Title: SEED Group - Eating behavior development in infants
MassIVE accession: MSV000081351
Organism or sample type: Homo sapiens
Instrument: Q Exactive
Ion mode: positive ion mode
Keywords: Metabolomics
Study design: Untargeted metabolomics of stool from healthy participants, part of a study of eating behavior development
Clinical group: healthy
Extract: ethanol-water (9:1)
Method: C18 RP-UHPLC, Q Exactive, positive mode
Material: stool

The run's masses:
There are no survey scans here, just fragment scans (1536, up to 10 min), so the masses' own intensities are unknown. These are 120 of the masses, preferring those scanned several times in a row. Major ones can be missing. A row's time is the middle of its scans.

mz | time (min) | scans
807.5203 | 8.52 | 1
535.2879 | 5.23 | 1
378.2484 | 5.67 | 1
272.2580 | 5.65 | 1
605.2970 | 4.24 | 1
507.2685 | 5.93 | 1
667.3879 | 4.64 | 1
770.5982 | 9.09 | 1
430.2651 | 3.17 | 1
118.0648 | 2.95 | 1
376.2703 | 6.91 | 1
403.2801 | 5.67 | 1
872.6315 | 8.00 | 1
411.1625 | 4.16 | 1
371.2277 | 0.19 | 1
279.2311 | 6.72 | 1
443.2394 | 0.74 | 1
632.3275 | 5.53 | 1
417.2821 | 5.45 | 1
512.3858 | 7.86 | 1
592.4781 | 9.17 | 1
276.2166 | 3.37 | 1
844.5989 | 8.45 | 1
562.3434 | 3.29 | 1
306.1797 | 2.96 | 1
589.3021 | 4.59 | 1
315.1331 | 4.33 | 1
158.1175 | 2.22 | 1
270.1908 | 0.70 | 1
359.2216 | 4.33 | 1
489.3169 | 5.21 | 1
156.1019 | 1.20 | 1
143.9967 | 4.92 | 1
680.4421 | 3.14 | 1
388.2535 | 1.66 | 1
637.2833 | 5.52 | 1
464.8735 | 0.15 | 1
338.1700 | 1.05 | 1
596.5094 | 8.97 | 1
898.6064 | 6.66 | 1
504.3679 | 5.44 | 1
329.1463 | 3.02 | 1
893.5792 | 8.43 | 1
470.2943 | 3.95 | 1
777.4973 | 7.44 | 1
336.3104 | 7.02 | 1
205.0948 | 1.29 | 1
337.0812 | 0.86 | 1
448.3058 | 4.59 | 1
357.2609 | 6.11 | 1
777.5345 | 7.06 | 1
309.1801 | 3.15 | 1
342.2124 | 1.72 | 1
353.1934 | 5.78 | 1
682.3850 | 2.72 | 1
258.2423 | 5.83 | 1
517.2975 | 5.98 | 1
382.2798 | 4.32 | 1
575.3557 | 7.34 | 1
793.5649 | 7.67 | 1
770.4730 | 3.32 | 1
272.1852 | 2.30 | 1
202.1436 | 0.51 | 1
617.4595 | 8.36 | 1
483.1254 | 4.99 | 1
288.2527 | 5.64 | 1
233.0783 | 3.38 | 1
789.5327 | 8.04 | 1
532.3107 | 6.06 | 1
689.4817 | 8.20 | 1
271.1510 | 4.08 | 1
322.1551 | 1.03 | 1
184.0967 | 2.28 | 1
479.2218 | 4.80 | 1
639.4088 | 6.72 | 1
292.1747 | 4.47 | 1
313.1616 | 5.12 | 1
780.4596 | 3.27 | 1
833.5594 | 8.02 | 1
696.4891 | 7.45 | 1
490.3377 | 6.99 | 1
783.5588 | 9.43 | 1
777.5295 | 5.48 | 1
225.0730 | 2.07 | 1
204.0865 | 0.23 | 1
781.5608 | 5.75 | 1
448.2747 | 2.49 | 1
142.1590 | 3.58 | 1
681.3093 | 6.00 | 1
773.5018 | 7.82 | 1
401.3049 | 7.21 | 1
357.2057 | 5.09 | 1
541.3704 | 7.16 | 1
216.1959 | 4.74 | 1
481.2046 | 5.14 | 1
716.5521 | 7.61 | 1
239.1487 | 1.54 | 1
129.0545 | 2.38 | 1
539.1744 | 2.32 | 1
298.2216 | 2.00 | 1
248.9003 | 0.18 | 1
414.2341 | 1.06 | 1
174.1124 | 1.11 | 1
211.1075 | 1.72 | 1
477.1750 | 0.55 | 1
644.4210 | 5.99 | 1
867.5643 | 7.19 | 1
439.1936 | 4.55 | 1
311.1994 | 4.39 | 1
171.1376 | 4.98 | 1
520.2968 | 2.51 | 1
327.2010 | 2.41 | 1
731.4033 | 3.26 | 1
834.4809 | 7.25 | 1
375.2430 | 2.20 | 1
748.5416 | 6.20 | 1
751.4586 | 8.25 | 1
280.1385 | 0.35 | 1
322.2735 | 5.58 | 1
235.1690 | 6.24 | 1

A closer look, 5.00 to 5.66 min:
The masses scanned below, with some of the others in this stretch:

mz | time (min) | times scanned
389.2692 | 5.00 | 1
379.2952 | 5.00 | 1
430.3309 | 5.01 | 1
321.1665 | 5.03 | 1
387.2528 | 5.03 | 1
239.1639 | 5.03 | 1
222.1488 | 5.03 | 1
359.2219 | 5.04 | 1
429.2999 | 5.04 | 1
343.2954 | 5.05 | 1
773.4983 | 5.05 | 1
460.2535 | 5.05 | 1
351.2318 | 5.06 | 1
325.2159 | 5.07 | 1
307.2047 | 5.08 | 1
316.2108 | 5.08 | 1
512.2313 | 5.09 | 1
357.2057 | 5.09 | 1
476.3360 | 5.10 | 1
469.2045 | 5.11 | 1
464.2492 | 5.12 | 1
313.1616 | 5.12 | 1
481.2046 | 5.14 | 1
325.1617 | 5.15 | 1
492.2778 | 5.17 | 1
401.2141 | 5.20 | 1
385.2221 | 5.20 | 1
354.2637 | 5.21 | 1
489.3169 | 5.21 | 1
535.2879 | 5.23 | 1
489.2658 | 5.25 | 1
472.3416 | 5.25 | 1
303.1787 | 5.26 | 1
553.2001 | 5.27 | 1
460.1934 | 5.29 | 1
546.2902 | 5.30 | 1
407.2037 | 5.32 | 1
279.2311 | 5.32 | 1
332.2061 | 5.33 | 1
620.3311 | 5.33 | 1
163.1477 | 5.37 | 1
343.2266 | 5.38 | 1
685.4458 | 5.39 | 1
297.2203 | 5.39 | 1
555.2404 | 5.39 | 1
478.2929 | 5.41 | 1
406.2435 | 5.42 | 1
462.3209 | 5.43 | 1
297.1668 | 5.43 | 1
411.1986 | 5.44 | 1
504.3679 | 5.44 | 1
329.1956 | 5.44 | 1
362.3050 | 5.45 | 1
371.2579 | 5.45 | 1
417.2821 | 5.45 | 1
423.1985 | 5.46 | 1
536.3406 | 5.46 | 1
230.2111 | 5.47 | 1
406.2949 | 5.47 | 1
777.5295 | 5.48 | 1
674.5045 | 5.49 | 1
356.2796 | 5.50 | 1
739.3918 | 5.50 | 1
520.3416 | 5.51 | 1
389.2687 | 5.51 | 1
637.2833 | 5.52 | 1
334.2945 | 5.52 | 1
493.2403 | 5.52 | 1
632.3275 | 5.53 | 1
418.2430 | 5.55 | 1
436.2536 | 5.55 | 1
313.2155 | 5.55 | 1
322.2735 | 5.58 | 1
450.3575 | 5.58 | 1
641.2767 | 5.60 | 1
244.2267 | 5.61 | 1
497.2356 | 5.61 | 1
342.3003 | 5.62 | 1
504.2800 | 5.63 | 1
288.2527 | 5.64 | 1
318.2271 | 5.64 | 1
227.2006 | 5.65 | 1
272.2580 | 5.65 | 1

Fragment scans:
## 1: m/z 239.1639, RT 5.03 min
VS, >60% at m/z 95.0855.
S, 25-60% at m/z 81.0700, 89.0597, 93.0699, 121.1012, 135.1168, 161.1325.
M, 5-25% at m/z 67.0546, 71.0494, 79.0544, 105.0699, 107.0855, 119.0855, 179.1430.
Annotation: Fragments: 121.1012 C9H13+, 95.0855 C7H11+, 93.0699 C7H9+. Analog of FA 18:3;O; mass difference -56.0626, -C4H8. 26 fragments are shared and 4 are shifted. So [M+H]+ of C14H22O3. Treat the relationship as a lead only.

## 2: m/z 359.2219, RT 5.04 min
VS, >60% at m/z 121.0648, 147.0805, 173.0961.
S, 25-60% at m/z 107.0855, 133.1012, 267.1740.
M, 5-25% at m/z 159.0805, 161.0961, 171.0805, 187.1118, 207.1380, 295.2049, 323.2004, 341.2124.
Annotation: Assigned ions: 267.1740 C19H23O+, 173.0961 C12H13O+, 147.0805 C10H11O+, 121.0648 C8H9O+. Level 3: related to the [M+H-H2O]+ ion of prednisolone, CC12C=CC(=O)C=C1CCC1C2C(O)CC2(C)C1CCC2(O)C(=O)CO, with +CH4 (+16.0313 Da). (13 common, 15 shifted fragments) That gives C22H31O4+. The link is tentative.

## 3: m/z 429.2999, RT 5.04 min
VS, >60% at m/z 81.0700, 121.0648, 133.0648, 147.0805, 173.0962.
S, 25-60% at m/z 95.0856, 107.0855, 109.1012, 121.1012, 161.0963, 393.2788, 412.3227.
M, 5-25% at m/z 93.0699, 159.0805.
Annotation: Assigned product ions: 147.0805 C10H11O+, 133.0648 C9H9O+, 121.0648 C8H9O+. The ion is C27H41O4+. (p = 1.00) Class: Steroids and steroid derivatives.

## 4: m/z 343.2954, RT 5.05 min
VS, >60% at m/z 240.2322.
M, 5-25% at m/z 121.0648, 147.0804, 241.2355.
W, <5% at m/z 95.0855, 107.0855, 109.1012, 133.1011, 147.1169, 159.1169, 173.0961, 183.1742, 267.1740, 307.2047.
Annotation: The ion is C19H39N2O3+. (p = 1.00)

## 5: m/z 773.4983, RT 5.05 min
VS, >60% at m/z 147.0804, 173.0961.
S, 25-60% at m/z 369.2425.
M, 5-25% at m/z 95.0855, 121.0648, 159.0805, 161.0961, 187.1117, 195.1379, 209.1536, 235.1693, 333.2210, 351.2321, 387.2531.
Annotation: Fragment formulas: 369.2425 C24H33O3+, 351.2321 C24H31O2+, 235.1693 C15H23O2+, 173.0961 C12H13O+, 147.0804 C10H11O+, 121.0648 C8H9O+. The ion is C48H69O8+. (p = 0.98) Class: Steroids and steroid derivatives.

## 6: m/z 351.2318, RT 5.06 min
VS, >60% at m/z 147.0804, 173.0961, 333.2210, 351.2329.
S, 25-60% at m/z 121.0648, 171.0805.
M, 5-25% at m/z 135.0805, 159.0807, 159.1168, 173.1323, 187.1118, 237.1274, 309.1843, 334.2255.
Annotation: The ion is C24H31O2+. May be an in-source fragment. (p = 0.98)

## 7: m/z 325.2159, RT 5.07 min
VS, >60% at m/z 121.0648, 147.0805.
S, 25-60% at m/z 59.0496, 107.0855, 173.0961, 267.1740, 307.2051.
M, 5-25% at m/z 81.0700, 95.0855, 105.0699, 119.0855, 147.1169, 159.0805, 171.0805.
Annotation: The ion is C22H29O2+. (p = 0.99)

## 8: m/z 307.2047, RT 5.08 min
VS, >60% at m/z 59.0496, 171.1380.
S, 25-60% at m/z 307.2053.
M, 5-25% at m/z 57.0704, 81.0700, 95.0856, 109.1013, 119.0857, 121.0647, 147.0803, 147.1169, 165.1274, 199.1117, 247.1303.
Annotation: The ion is C22H27O+. This ion alone may not settle the call. (p = 0.94)

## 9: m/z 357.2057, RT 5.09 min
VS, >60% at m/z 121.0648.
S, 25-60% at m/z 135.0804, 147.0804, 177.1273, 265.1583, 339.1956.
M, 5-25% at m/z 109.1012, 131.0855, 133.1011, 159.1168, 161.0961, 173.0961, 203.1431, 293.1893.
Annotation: Assigned ions: 135.0804 C9H11O+, 121.0648 C8H9O+. The ion is C22H29O4+. (p = 1.00) Class: Steroids and steroid derivatives.

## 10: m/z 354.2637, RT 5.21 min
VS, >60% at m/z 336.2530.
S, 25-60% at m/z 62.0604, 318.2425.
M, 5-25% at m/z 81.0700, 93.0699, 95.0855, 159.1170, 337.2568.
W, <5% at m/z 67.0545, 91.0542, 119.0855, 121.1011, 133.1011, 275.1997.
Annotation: Peaks explained: 336.2530 C20H34NO3+, 318.2425 C20H32NO2+, 159.1170 C12H15+, 93.0699 C7H9+, 81.0700 C6H9+, 62.0604 C2H8NO+. C20H36NO4+; most likely C20H35NO4 as [M+H]+. No structure assigned. (p = 0.81)

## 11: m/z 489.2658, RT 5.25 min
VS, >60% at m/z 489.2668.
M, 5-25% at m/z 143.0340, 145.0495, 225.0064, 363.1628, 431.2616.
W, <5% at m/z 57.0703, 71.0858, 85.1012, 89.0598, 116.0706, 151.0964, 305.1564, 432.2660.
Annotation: C22H42NaO10+; most likely C22H42O10 as [M+Na]+. No structure assigned. (p = 0.94).
Candidates for C22H42O10 [M+Na]+, with the chance of each: CCCCCCCC(=O)OCCOCCOCCOCCOCCOCCOCC(=O)O, p=41% | CCCCC(CC)C(=O)OCCOCCOCCOCCOCCOCCOCC(=O)O, p=30% | something else, p=29%

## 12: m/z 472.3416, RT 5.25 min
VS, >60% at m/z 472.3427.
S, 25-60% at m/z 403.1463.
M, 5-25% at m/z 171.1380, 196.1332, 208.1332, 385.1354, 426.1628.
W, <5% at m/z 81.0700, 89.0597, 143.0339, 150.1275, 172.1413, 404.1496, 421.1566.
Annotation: Ion formula probably C29H46NO4+.

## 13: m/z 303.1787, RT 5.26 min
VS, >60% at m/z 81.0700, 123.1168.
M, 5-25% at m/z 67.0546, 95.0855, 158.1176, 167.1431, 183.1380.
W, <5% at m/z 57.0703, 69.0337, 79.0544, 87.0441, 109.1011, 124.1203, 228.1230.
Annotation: Fragment formulas: 123.1168 C9H15+, 81.0700 C6H9+. C15H27O6+; most likely C15H26O6 as [M+H]+. No structure assigned. (p = 0.93)

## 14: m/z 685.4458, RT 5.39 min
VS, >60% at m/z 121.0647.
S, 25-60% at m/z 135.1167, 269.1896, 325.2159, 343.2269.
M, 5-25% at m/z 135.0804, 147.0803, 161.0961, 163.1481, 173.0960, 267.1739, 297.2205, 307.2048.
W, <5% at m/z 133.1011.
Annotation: The ion is C44H61O6+. (p = 0.93)

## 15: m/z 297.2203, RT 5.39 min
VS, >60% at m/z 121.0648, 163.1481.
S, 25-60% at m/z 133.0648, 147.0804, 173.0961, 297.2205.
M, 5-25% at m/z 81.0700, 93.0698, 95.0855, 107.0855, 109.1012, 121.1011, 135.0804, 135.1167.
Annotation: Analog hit: Methandrostenolone | CC12C=CC(=O)C=C1CCC1C2CCC2(C)C1CCC2(C)O | [M+H-H2O]+ | delta +14.0157 | +CH2. (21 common, 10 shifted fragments) That gives C21H29O+. Likely change: one more CH2 (methylated form or homolog). Treat the relationship as a lead only.

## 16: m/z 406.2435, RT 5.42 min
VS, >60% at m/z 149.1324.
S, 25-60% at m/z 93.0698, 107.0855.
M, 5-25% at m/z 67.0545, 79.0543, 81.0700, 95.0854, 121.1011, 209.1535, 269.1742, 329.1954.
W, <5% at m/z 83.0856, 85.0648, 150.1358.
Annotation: Peaks explained: 269.1742 C15H25O4+, 149.1324 C11H17+, 121.1011 C9H13+, 107.0855 C8H11+, 93.0698 C7H9+, 81.0700 C6H9+. C19H36NO8+; most likely C19H32O8 as [M+NH4]+. No structure assigned. (p = 1.00) Class: Carboxylic acids and derivatives.

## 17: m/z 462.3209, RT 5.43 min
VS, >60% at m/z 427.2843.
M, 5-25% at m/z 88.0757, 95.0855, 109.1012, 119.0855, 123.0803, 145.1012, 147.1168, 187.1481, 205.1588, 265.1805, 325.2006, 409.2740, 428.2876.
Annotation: The ion is C27H44NO5+. (p = 1.00)

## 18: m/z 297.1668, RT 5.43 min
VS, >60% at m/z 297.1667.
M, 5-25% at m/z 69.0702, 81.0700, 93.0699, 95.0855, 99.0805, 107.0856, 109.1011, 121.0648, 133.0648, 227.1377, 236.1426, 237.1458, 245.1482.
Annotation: The ion is C14H26NaO5+. This ion alone may not settle the call. (p = 0.92)

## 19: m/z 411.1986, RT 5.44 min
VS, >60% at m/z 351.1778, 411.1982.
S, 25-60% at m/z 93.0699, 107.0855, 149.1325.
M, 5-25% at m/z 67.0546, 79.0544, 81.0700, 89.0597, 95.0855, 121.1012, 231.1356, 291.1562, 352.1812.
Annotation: Elutes with scan 16, and together they fit one molecule, C19H32O8, as [M+NH4]+ there and [M+Na]+ here. That would make the ion C19H32NaO8+.

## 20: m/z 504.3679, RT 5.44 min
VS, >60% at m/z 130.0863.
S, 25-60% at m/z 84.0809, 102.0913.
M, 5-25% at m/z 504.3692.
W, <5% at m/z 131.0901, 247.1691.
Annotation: Ion formula probably C30H50NO5+. (p = 0.85)

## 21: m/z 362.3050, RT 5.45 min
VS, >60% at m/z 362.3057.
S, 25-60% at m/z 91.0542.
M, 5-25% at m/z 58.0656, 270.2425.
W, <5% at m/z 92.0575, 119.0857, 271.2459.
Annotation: The ion is C23H40NO2+. (p = 1.00) Class: Benzene and substituted derivatives.

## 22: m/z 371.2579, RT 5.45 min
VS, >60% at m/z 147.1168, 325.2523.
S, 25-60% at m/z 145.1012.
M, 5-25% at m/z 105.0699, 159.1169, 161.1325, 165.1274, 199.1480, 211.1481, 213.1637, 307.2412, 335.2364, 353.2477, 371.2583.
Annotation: Fragment formulas: 353.2477 C24H33O2+, 325.2523 C23H33O+, 147.1168 C11H15+, 145.1012 C11H13+. The ion is C24H35O3+. (p = 1.00) Class: Steroids and steroid derivatives.

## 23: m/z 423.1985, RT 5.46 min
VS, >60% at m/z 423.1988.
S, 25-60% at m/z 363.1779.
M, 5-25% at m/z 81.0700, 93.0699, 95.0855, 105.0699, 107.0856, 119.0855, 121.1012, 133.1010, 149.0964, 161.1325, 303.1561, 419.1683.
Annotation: C20H32NaO8+; most likely C20H32O8 as [M+Na]+. No structure assigned. (p = 0.98)

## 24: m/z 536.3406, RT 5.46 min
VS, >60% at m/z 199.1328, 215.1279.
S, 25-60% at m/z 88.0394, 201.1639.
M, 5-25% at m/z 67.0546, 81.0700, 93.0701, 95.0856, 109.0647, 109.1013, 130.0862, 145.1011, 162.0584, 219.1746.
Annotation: Fragments: 215.1279 C11H19O4+, 201.1639 C15H21+, 199.1328 C11H19O3+, 109.0647 C7H9O+, 95.0856 C7H11+, 81.0700 C6H9+. The ion is C26H50NO10+. (p = 0.99)

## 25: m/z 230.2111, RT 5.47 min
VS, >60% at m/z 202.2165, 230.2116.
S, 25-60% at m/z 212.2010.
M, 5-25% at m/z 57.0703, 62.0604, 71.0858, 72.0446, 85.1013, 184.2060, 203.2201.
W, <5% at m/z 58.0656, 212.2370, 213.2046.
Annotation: C13H28NO2+; most likely C13H27NO2 as [M+H]+. No structure assigned. (p = 0.95)

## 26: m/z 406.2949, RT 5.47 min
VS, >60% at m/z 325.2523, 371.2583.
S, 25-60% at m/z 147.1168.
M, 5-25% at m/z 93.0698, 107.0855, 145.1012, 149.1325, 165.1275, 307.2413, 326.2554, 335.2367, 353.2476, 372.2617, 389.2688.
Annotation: Peaks explained: 371.2583 C24H35O3+, 325.2523 C23H33O+, 147.1168 C11H15+. The ion is C24H40NO4+. (p = 1.00) Class: Steroids and steroid derivatives.

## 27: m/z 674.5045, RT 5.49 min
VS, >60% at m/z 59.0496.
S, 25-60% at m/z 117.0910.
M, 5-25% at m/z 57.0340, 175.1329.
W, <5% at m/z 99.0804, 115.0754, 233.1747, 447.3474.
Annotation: PPG (11), CC(O)COC(C)COC(C)COC(C)COC(C)COC(C)COC(C)COC(C)COC(C)COC(C)COC(C)CO; C33H68O12, [M+NH4]+. No standard was run. (p = 0.94). Class: Organooxygen compounds.
Candidates for C33H68O12 [M+NH4]+, with the chance of each: PPG (11), CC(O)COC(C)COC(C)COC(C)COC(C)COC(C)COC(C)COC(C)COC(C)COC(C)COC(C)CO, p=94% | something else, p=6%

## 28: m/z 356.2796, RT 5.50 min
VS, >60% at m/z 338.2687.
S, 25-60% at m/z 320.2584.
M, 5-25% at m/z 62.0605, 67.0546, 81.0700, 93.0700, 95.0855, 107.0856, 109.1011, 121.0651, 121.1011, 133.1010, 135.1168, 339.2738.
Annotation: Assigned product ions: 338.2687 C20H36NO3+, 320.2584 C20H34NO2+, 81.0700 C6H9+, 62.0605 C2H8NO+. Tentatively the lipid NAE 18:2;O2 (C20H37NO4, [M+H]+). (p = 0.76)

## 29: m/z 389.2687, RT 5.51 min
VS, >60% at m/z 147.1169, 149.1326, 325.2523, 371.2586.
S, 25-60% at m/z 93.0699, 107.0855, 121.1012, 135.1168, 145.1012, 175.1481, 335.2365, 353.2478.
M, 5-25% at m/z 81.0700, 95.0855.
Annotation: The ion is C24H37O4+. (p = 1.00) Class: Steroids and steroid derivatives.

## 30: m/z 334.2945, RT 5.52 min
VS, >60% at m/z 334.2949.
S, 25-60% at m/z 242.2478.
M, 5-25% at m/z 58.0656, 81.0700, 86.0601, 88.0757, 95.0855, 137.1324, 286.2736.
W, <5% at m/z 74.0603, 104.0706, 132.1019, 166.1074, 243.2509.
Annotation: Ion formula probably C18H40NO4+. (p = 0.63)

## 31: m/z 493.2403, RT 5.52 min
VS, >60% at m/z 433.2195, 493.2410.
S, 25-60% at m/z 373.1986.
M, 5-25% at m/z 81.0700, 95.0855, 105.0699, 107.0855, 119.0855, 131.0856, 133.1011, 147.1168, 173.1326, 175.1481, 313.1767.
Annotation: Peaks explained: 433.2195 C22H34NaO7+, 373.1986 C20H30NaO5+, 313.1767 C18H26NaO3+. C24H38NaO9+; most likely C24H38O9 as [M+Na]+. No structure assigned. (p = 0.90)

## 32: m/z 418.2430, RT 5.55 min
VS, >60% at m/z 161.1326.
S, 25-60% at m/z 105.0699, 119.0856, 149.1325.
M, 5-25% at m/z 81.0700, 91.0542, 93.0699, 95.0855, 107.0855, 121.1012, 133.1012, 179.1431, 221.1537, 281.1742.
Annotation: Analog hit: 2-[2-[(Z)-pent-2-enyl]-3-[3,4,5-trihydroxy-6-(hydroxymethyl)oxan-2-yl]oxycyclopentyl]acetic acid | CCC=CCC1C(CC(=O)O)CCC1OC1OC(CO)C(O)C(O)C1O | [M+NH4]+ | delta +26.0157 | +C2H2. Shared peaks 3, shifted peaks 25. Likely C20H32O8, observed as [M+NH4]+. The link is tentative.

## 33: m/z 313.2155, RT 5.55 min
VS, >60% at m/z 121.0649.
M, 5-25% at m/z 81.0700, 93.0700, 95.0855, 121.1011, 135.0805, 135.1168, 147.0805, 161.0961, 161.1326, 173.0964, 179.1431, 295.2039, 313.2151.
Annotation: C21H29O2+; most likely C21H28O2 as [M+H]+. No structure assigned. (p = 0.90).
Candidates for C21H28O2 [M+H]+, with the chance of each: Delta(1)-progesterone, CC(=O)C1CCC2C3CCC4=CC(=O)C=CC4(C)C3CCC12C, p=48% | CCCC12CCC3C(CCC4=CC(=O)C=CC43C)C1CCC2=O, p=5% | 18-hydroxypregna-1,4,20-trien-3-one, C=CC1CCC2C3CCC4=CC(=O)C=CC4(C)C3CCC12CO, p=5% | something else, p=42%

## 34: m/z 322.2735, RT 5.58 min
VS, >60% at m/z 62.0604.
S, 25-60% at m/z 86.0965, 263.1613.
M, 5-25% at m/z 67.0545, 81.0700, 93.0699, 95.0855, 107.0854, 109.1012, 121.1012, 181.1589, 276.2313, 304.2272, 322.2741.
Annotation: Lipid: NAE 18:3 (C20H35NO2, [M+H]+). The chain is known only by its carbons and double bonds.

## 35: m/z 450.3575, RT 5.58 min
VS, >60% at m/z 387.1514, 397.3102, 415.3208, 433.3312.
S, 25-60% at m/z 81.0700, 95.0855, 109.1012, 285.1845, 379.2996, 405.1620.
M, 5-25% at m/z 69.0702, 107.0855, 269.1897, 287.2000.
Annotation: C27H48NO4+; most likely C27H44O4 as [M+NH4]+. No structure assigned. (p = 0.98).
Candidates for C27H44O4 [M+NH4]+, with the chance of each: Calcitetrol, C=C1C(=CC=C2CCCC3(C)C2CCC3C(C)CCC(O)C(C)(C)O)CC(O)CC1O, p=14% | CC(C)=CCCC(CO)C1CCC2C3=CC(O)C4(O)CC(O)CCC4(C)C3CCC21C, p=5% | 2,22-dideoxyecdysone, CC(CCCC(C)(C)O)C1CCC2(O)C3=CC(=O)C4CC(O)CCC4(C)C3CCC12C, p=4% | 1-alpha-25,26-dihydroxy-vitamin D3, C=C1C(=CC=C2CCCC3(C)C2CCC3C(C)CCCC(C)(O)CO)CC(O)CC1O, p=3% | something else, p=74%

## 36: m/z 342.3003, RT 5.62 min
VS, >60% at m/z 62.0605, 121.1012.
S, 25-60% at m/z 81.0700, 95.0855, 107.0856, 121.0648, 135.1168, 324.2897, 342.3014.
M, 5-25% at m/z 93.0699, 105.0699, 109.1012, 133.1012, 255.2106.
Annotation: Assigned ions: 121.1012 C9H13+, 121.0648 C8H9O+, 62.0605 C2H8NO+. Tentatively the lipid NAE 18:1;O (C20H39NO3, [M+H]+). (p = 0.55)

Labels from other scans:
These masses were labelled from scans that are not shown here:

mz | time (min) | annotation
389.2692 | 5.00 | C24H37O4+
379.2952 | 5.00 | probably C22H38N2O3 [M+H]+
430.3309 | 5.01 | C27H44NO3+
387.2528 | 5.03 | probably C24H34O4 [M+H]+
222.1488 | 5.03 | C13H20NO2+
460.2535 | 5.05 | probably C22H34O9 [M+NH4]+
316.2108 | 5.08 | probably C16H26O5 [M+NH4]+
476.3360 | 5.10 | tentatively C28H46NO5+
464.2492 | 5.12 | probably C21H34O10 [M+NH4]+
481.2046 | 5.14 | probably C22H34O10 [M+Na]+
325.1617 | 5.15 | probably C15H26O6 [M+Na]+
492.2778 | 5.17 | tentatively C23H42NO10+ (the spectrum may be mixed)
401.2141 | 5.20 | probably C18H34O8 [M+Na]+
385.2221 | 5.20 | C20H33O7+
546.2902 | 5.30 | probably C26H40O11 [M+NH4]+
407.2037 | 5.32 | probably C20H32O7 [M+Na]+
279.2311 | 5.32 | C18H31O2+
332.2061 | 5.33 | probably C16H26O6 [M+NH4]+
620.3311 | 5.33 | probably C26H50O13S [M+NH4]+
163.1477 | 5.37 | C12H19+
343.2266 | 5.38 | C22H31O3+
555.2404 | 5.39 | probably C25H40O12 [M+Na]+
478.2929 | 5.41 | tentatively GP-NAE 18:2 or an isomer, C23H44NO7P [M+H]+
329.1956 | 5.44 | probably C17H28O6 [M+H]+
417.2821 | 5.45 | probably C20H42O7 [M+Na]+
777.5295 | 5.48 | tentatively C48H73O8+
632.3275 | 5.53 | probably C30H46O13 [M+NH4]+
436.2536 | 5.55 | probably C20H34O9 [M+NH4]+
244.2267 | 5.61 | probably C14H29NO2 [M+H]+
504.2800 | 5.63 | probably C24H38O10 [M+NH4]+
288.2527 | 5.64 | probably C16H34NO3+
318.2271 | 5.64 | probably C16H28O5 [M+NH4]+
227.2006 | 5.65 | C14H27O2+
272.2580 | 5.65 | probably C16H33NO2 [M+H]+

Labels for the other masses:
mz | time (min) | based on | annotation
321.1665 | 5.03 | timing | probably [M+Na]+ of the molecule that gives 316.2108 (C16H26O5)
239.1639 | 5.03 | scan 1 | probably C14H22O3 [M+H]+
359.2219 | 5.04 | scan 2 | C22H31O4+
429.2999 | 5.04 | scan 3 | C27H41O4+
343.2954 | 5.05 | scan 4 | C19H39N2O3+
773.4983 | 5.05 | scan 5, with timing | probably [2M+H]+ of the molecule that gives 387.2528 (C24H34O4)
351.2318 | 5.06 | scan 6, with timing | probably [M+H-2H2O]+ of the molecule that gives 387.2528 (C24H34O4)
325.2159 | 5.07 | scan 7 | C22H29O2+
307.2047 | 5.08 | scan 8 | probably C22H27O+
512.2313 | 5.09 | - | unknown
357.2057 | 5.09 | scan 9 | C22H29O4+
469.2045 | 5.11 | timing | probably [M+Na]+ of the molecule that gives 464.2492 (C21H34O10)
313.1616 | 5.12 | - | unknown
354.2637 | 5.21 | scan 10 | probably C20H35NO4 [M+H]+
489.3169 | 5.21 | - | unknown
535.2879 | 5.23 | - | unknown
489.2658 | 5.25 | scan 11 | probably C22H42O10 [M+Na]+
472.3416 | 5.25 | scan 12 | tentatively C29H46NO4+
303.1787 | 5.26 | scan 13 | probably C15H26O6 [M+H]+
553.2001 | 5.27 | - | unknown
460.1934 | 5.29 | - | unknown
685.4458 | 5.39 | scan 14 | C44H61O6+
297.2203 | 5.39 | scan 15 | C21H29O+
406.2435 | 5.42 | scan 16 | probably C19H32O8 [M+NH4]+
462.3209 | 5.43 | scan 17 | C27H44NO5+
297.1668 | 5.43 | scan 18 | probably C14H26NaO5+
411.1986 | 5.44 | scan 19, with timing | probably [M+Na]+ of the molecule that gives 406.2435 (C19H32O8)
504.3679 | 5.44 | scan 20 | tentatively C30H50NO5+
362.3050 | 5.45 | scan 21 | C23H40NO2+
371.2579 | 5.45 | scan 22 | C24H35O3+
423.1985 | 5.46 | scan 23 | probably C20H32O8 [M+Na]+
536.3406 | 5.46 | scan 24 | C26H50NO10+
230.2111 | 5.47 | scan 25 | probably C13H27NO2 [M+H]+
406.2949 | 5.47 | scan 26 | C24H40NO4+
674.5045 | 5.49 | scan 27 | PPG (11), C33H68O12 [M+NH4]+, usually a lab contaminant
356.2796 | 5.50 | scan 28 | tentatively NAE 18:2;O2, C20H37NO4 [M+H]+
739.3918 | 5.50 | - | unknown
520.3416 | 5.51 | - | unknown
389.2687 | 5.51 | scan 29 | C24H37O4+
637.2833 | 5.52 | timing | probably [M+Na]+ of the molecule that gives 632.3275 (C30H46O13)
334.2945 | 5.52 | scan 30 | tentatively C18H40NO4+
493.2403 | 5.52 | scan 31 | probably C24H38O9 [M+Na]+
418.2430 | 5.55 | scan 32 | probably C20H32O8 [M+NH4]+
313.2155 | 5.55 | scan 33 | probably C21H28O2 [M+H]+
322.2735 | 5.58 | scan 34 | NAE 18:3, C20H35NO2 [M+H]+
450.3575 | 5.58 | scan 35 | probably C27H44O4 [M+NH4]+
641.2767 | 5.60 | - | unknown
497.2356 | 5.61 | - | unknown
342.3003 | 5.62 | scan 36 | tentatively NAE 18:1;O, C20H39NO3 [M+H]+

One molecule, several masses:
- At 5.03 min, 3 masses probably come from one molecule, C24H34O4: 387.2528 [M+H]+, 351.2318 [M+H-2H2O]+ and 773.4983 [2M+H]+.
- At 5.08 min, 2 masses probably come from one molecule, C16H26O5: 316.2108 [M+NH4]+ and 321.1665 [M+Na]+.
- At 5.12 min, 2 masses probably come from one molecule, C21H34O10: 464.2492 [M+NH4]+ and 469.2045 [M+Na]+.
- At 5.42 min, 2 masses probably come from one molecule, C19H32O8: 406.2435 [M+NH4]+ and 411.1986 [M+Na]+.
- At 5.53 min, 2 masses probably come from one molecule, C30H46O13: 632.3275 [M+NH4]+ and 637.2833 [M+Na]+.